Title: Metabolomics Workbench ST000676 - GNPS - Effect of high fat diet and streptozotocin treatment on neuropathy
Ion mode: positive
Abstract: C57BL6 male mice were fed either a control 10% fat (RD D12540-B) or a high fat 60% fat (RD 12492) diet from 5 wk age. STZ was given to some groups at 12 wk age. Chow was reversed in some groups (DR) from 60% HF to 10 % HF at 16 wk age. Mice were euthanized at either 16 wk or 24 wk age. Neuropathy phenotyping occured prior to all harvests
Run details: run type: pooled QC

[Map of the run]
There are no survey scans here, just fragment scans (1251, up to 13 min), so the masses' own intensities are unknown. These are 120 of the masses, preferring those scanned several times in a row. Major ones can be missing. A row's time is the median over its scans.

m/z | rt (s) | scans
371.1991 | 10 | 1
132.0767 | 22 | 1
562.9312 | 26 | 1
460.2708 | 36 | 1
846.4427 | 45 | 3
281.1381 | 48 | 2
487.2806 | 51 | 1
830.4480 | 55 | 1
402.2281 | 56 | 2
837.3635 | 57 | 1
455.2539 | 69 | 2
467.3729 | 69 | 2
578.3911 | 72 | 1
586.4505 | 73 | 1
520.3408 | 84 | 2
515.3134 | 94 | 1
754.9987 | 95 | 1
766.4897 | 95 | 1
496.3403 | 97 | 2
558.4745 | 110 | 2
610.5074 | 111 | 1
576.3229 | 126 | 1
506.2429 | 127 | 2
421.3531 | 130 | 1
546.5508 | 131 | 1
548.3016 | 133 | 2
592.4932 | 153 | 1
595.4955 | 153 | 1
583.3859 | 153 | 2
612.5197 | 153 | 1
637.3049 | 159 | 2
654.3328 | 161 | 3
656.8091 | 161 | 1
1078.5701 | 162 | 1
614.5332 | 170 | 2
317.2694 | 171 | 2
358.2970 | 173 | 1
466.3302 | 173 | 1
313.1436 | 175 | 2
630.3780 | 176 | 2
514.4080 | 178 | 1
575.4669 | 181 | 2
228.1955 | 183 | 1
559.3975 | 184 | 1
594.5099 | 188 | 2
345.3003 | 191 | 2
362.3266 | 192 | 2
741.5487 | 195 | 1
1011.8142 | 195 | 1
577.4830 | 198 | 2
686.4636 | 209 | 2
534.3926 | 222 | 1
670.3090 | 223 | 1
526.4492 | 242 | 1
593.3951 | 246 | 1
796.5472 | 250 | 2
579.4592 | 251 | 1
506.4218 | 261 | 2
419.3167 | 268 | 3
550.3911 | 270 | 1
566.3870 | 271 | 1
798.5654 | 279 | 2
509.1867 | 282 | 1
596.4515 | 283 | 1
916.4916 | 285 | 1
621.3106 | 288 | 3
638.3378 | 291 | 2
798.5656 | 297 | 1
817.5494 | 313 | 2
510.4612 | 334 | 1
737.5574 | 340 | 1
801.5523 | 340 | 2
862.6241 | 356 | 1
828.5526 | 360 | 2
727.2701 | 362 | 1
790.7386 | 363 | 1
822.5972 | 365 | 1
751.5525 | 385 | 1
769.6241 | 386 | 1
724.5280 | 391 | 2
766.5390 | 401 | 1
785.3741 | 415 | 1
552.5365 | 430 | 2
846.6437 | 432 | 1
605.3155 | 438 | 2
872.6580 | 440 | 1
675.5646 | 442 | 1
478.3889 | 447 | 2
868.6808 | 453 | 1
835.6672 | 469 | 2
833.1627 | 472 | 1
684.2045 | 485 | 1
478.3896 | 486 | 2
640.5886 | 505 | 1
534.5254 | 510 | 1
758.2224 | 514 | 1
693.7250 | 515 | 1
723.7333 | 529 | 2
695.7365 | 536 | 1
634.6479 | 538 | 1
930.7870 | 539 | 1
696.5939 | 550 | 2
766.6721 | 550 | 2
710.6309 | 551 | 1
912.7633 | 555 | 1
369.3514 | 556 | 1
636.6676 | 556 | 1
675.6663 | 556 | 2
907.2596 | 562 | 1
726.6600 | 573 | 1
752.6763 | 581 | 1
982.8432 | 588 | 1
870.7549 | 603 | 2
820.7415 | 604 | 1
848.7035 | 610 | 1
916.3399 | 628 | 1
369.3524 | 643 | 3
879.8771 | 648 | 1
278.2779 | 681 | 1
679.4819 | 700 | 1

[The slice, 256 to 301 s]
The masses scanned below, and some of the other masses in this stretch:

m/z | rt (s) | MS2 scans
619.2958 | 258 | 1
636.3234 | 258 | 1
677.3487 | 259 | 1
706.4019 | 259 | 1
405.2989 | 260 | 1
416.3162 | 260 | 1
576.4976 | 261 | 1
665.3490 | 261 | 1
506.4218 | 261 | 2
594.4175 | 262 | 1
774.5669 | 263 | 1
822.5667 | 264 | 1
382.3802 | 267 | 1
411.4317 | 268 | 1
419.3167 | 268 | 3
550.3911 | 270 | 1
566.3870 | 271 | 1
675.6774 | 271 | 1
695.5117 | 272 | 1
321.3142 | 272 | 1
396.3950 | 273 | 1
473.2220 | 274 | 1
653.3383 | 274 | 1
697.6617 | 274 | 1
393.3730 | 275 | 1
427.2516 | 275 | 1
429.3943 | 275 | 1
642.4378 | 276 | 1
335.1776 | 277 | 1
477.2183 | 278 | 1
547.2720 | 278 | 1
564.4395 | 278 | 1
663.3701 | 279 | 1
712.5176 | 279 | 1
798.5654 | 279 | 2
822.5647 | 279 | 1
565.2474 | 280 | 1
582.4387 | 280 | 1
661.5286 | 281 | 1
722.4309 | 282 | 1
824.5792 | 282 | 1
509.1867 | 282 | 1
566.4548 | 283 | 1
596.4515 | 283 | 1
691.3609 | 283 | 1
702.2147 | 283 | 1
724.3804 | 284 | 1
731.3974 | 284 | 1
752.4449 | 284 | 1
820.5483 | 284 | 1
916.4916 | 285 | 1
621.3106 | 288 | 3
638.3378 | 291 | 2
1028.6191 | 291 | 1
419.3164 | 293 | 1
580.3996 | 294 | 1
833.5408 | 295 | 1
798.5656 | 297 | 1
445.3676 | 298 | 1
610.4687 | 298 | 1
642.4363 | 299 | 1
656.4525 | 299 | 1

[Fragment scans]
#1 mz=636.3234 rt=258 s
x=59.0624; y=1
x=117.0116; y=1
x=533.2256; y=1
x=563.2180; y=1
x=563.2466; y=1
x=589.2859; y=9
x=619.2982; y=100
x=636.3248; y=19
Precursor loses NH3 to 619.2982. Tentative formulas, best first: C42H42N3O3+, score 0.14.

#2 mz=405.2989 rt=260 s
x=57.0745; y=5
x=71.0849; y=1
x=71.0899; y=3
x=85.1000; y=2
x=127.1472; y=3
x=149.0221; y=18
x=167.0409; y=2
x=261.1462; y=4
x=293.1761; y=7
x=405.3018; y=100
Composition C25H41O4+; not identified further. This scan alone may not settle the call.

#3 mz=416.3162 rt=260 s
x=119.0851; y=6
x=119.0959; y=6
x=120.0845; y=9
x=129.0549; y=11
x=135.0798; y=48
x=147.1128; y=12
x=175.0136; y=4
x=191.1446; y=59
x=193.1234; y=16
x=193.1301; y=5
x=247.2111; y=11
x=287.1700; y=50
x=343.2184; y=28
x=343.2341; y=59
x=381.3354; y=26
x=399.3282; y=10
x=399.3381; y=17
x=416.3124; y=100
Small ions: 147.1128 C6H15N2O2+, 129.0549 C6H9O3+, 119.0851 C9H11+.

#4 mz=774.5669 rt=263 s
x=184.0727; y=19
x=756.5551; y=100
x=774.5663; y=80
Tentatively the lipid PC 34:2;O (C42H80NO9P, [M+H]+). This scan alone may not settle the call.
Fragment ions: 774.5663 precursor; 756.5551 C42H79NO8P+ loss of H2O; 184.0727 C5H15NO4P+

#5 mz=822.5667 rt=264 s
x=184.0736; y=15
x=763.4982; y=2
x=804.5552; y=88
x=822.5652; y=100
Ion C46H81NO9P+, likely [M+H]+ of C46H80NO9P; structure open.
Fragment ions: 822.5652 precursor; 804.5552 C46H79NO8P+ loss of H2O; 184.0736 C5H15NO4P+

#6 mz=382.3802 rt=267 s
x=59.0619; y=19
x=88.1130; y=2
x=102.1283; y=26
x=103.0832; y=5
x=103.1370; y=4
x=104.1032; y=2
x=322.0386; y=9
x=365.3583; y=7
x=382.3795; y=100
Small ions: 102.1283 C6H16N+, 88.1130 C5H14N+.

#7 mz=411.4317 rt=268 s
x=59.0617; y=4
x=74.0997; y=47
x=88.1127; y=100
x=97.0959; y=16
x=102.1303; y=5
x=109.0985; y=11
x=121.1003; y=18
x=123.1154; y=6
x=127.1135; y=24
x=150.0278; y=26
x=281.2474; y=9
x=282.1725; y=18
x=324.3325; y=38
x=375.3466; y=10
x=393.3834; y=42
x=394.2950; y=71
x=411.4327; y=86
Small ions: 121.1003 C9H13+, 88.1127 C5H14N+.

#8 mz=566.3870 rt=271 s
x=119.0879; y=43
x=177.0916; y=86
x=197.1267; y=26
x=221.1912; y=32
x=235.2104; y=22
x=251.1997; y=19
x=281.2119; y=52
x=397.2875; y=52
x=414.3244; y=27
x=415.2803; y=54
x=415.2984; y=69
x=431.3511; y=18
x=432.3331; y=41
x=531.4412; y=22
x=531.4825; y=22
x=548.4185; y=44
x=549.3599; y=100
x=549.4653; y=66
Precursor loses NH3 to 549.3599.

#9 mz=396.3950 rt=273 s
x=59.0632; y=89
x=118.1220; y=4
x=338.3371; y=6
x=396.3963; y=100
Ion formula probably C24H50N3O+. Another ion of the same compound would help confirm this.

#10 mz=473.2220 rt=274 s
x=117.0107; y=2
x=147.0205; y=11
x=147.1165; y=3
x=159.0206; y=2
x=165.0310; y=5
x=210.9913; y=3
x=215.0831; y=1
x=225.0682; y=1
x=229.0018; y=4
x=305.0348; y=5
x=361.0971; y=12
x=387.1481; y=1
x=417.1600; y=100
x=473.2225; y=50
Precursor loses C4H8 to 417.1600. Tentative formulas, best first: C23H39O6P2+, score 0.34.

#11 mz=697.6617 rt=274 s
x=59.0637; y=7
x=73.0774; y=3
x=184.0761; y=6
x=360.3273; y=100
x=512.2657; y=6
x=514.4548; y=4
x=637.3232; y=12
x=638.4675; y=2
Ion formula probably C44H86N2NaO2+. This scan alone may not settle the call.
Fragment ions: 360.3273 C24H42NO+

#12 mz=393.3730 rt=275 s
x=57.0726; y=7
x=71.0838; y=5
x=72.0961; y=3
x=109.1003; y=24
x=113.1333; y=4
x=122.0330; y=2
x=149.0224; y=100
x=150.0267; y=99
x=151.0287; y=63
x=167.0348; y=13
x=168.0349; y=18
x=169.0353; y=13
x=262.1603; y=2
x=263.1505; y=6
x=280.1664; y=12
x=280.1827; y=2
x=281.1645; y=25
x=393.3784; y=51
Ion formula probably C26H49O2+. Another ion of the same compound would help confirm this.

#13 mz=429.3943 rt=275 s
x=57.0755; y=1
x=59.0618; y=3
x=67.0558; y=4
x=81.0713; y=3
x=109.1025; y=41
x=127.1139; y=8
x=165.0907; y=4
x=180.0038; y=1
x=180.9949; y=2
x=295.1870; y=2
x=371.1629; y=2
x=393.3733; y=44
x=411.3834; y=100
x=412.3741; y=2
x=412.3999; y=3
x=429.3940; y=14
Precursor loses H2O to 411.3834, 2 H2O to 393.3733.

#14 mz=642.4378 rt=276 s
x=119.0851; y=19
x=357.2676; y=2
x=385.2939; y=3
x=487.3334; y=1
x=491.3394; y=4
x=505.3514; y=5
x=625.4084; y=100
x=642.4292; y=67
Precursor loses NH3 to 625.4084. Tentative formulas, best first: C38H60NO7+, score 0.83. Under C38H60NO7+: assigned product ions: 625.4084 C38H57O7+, 505.3514 C30H49O6+, 119.0851 C9H11+.

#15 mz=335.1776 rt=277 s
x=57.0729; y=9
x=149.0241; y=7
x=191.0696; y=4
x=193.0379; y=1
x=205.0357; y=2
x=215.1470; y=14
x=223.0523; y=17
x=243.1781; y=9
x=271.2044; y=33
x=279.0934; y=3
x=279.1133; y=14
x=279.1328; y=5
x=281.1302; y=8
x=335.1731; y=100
Tentative formulas, best first: C19H28O3P+, score 0.12.

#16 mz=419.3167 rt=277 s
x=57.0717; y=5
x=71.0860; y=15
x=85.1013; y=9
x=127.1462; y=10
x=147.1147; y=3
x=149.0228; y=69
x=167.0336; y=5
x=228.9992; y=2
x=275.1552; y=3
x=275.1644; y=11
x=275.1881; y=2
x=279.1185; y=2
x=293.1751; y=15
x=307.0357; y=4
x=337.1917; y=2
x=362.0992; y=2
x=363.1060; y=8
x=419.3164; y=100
Ion C26H43O4+, likely [M+H]+ of C26H42O4; structure open. This scan alone may not settle the call.
Fragment ions: 419.3164 precursor; 293.1751 C17H25O4+; 275.1644 C17H23O3+; 167.0336 C8H7O4+; 149.0228 C8H5O3+; 85.1013 C6H13+; 71.0860 C5H11+

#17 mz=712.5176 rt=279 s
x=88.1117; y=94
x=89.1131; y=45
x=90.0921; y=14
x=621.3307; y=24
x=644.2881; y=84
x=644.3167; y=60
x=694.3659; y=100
Small ions: 90.0921 C4H12NO+, 88.1117 C5H14N+.

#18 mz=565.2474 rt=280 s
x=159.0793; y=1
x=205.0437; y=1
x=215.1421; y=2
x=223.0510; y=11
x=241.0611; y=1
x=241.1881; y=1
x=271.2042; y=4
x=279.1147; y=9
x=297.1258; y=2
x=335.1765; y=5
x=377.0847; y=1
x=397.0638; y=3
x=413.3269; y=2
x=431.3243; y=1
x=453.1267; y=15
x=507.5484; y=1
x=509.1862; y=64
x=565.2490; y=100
Ion formula probably C29H43O7P2+.
Fragment ions: 565.2490 precursor; 509.1862 C25H35O7P2+ loss of C4H8; 279.1147 C15H20O3P+; 271.2042 C19H27O+; 223.0510 C11H12O3P+

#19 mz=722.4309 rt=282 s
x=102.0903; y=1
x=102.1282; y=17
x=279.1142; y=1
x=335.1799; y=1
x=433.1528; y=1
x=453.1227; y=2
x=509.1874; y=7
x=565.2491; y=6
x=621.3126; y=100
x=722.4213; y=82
Small ions: 102.1282 C6H16N+. Tentative formulas, best first: C35H64NO14+, score 0.39.

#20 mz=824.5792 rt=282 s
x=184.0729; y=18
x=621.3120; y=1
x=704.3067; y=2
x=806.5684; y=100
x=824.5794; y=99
Ion formula probably C46H83NO9P+.
Fragment ions: 824.5794 precursor; 806.5684 C46H81NO8P+ loss of H2O; 184.0729 C5H15NO4P+

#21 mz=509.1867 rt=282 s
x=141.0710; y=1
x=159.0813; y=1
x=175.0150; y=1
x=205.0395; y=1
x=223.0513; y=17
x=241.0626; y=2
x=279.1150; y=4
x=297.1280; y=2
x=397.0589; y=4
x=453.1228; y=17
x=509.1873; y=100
Reads as metal adduct ion.

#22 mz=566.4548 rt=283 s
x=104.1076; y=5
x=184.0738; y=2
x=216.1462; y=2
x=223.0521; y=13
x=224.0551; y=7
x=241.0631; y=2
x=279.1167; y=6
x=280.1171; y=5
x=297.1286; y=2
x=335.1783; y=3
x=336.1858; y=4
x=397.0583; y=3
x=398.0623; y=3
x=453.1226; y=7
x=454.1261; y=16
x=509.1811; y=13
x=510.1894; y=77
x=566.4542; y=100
Ion formula probably C30H65NO6P+.

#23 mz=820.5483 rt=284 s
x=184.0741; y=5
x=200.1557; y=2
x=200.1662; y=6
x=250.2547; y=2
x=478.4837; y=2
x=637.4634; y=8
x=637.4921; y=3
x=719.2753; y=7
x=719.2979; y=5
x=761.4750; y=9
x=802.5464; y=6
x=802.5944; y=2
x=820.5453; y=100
Ion formula probably C44H80NNaO9P+. Another ion of the same compound would help confirm this.

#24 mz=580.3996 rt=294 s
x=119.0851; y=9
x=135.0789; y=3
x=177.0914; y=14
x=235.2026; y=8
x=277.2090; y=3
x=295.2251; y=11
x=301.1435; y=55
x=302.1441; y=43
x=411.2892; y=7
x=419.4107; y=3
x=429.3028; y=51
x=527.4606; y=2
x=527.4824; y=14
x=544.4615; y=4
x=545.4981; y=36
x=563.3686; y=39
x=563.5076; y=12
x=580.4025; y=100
Small ions: 119.0851 C9H11+. Tentative formulas, best first: C29H59NO8P+, score 0.21.

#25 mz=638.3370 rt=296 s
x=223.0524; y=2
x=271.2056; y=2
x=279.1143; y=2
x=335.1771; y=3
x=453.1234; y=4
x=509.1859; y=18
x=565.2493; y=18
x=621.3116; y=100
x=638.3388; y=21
Ion formula probably C33H54NO7P2+.
Fragment ions: 638.3388 precursor; 621.3116 C33H51O7P2+ loss of NH3; 565.2493 C29H43O7P2+ loss of C4H11N; 509.1859 C25H35O7P2+; 453.1234 C21H27O7P2+
Possible structures for C33H50O7P2 [M+NH4]+ (probability): CC(C)(C)c1ccc(OP2OCC3(CO2)COP(=O)(Oc2ccc(C(C)(C)C)cc2C(C)(C)C)OC3)c(C(C)(C)C)c1: 0.39; none of these: 0.61

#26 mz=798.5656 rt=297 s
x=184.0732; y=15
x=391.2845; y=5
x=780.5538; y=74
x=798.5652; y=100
Ion C44H81NO9P+, likely [M+H]+ of C44H80NO9P; structure open. Class: Glycerophospholipids.
Fragment ions: 798.5652 precursor; 780.5538 C44H79NO8P+ loss of H2O; 391.2845 C24H39O4+; 184.0732 C5H15NO4P+

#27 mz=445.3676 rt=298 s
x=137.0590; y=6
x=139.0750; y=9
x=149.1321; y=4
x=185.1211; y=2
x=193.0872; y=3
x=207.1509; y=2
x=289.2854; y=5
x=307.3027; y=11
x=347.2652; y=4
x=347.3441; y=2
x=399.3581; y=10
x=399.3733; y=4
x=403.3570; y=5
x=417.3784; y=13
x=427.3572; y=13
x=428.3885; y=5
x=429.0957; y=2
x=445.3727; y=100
Precursor loses H2O to 427.3572, C2H2O to 403.3570. Small ions: 149.1321 C11H17+.

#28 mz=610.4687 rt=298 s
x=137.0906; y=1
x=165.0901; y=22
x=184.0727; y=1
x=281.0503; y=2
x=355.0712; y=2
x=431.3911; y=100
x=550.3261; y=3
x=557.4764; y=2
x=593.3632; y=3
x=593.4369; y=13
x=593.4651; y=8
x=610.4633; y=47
Composition C35H64NO7+; not identified further.

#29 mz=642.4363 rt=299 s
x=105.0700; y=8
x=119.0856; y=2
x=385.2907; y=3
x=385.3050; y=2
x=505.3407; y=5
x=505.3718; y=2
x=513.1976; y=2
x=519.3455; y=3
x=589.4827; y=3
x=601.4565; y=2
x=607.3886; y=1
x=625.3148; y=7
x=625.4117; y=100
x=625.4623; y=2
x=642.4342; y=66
Ion formula probably C38H60NO7+.
Fragment ions: 642.4342 precursor; 625.4117 C38H57O7+ loss of NH3; 105.0700 C8H9+
Possible structures for C38H56O7 [M+NH4]+ (probability): CCCCCCCCCCCCCCCC(=O)OCC(O)C1OC(c2ccc(C)cc2)OC2COC(c3ccc(C)cc3)OC21 (in silico): 0.10; none of these: 0.90

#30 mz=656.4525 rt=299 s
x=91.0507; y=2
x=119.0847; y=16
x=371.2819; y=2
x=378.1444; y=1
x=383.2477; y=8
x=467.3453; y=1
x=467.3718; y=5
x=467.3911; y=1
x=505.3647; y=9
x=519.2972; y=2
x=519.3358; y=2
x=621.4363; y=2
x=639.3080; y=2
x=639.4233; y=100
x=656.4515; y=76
Precursor loses NH3 to 639.4233. Small ions: 119.0847 C9H11+.

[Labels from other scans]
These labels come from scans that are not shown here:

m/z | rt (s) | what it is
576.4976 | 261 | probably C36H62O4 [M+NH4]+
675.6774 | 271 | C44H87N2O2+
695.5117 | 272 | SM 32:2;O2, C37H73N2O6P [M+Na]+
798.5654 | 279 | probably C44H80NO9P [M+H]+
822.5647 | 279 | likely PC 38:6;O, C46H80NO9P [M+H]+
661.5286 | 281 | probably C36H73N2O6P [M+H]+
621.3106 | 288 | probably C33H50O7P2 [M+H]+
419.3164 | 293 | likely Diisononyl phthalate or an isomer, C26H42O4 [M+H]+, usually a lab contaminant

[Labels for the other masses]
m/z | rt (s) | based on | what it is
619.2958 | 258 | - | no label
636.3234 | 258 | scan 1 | no label
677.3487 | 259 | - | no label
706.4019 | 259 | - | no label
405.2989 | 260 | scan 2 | probably C25H41O4+
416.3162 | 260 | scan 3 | no label
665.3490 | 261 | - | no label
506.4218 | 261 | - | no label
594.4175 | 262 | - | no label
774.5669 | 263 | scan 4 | tentatively PC 34:2;O, C42H80NO9P [M+H]+
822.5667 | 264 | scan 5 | probably C46H80NO9P [M+H]+
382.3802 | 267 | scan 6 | no label
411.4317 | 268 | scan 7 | no label
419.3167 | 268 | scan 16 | probably C26H42O4 [M+H]+
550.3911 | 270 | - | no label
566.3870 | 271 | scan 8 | no label
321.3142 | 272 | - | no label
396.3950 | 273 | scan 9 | tentatively C24H50N3O+
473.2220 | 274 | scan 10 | no label
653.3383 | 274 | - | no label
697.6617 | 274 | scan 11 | tentatively C44H86N2NaO2+
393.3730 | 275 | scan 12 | tentatively C26H49O2+
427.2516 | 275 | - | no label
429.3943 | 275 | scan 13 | no label
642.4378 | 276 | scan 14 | no label
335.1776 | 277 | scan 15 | no label
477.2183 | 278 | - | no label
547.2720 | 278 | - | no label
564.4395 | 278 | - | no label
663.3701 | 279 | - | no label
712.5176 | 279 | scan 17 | no label
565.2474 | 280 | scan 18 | tentatively C29H43O7P2+
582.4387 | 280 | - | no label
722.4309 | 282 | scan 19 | no label
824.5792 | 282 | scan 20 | tentatively C46H83NO9P+
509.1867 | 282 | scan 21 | probably a metal adduct ion
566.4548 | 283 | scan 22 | tentatively C30H65NO6P+
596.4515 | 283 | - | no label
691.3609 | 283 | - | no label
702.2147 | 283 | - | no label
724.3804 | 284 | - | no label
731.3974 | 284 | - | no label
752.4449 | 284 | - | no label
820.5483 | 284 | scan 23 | tentatively C44H80NNaO9P+
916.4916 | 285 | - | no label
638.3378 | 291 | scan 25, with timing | probably [M+NH4]+ of the molecule that gives 621.3106 (C33H50O7P2)
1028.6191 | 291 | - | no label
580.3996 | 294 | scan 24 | no label
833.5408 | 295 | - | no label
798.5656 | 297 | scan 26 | probably C44H80NO9P [M+H]+
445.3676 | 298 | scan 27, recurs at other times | no label (perhaps background, or a peak's tail)
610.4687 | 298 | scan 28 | probably C35H64NO7+
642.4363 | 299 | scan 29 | tentatively C38H60NO7+
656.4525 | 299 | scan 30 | no label

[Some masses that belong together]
- At 288 s, 2 masses probably come from one molecule, C33H50O7P2: 621.3106 [M+H]+ and 638.3378 [M+NH4]+.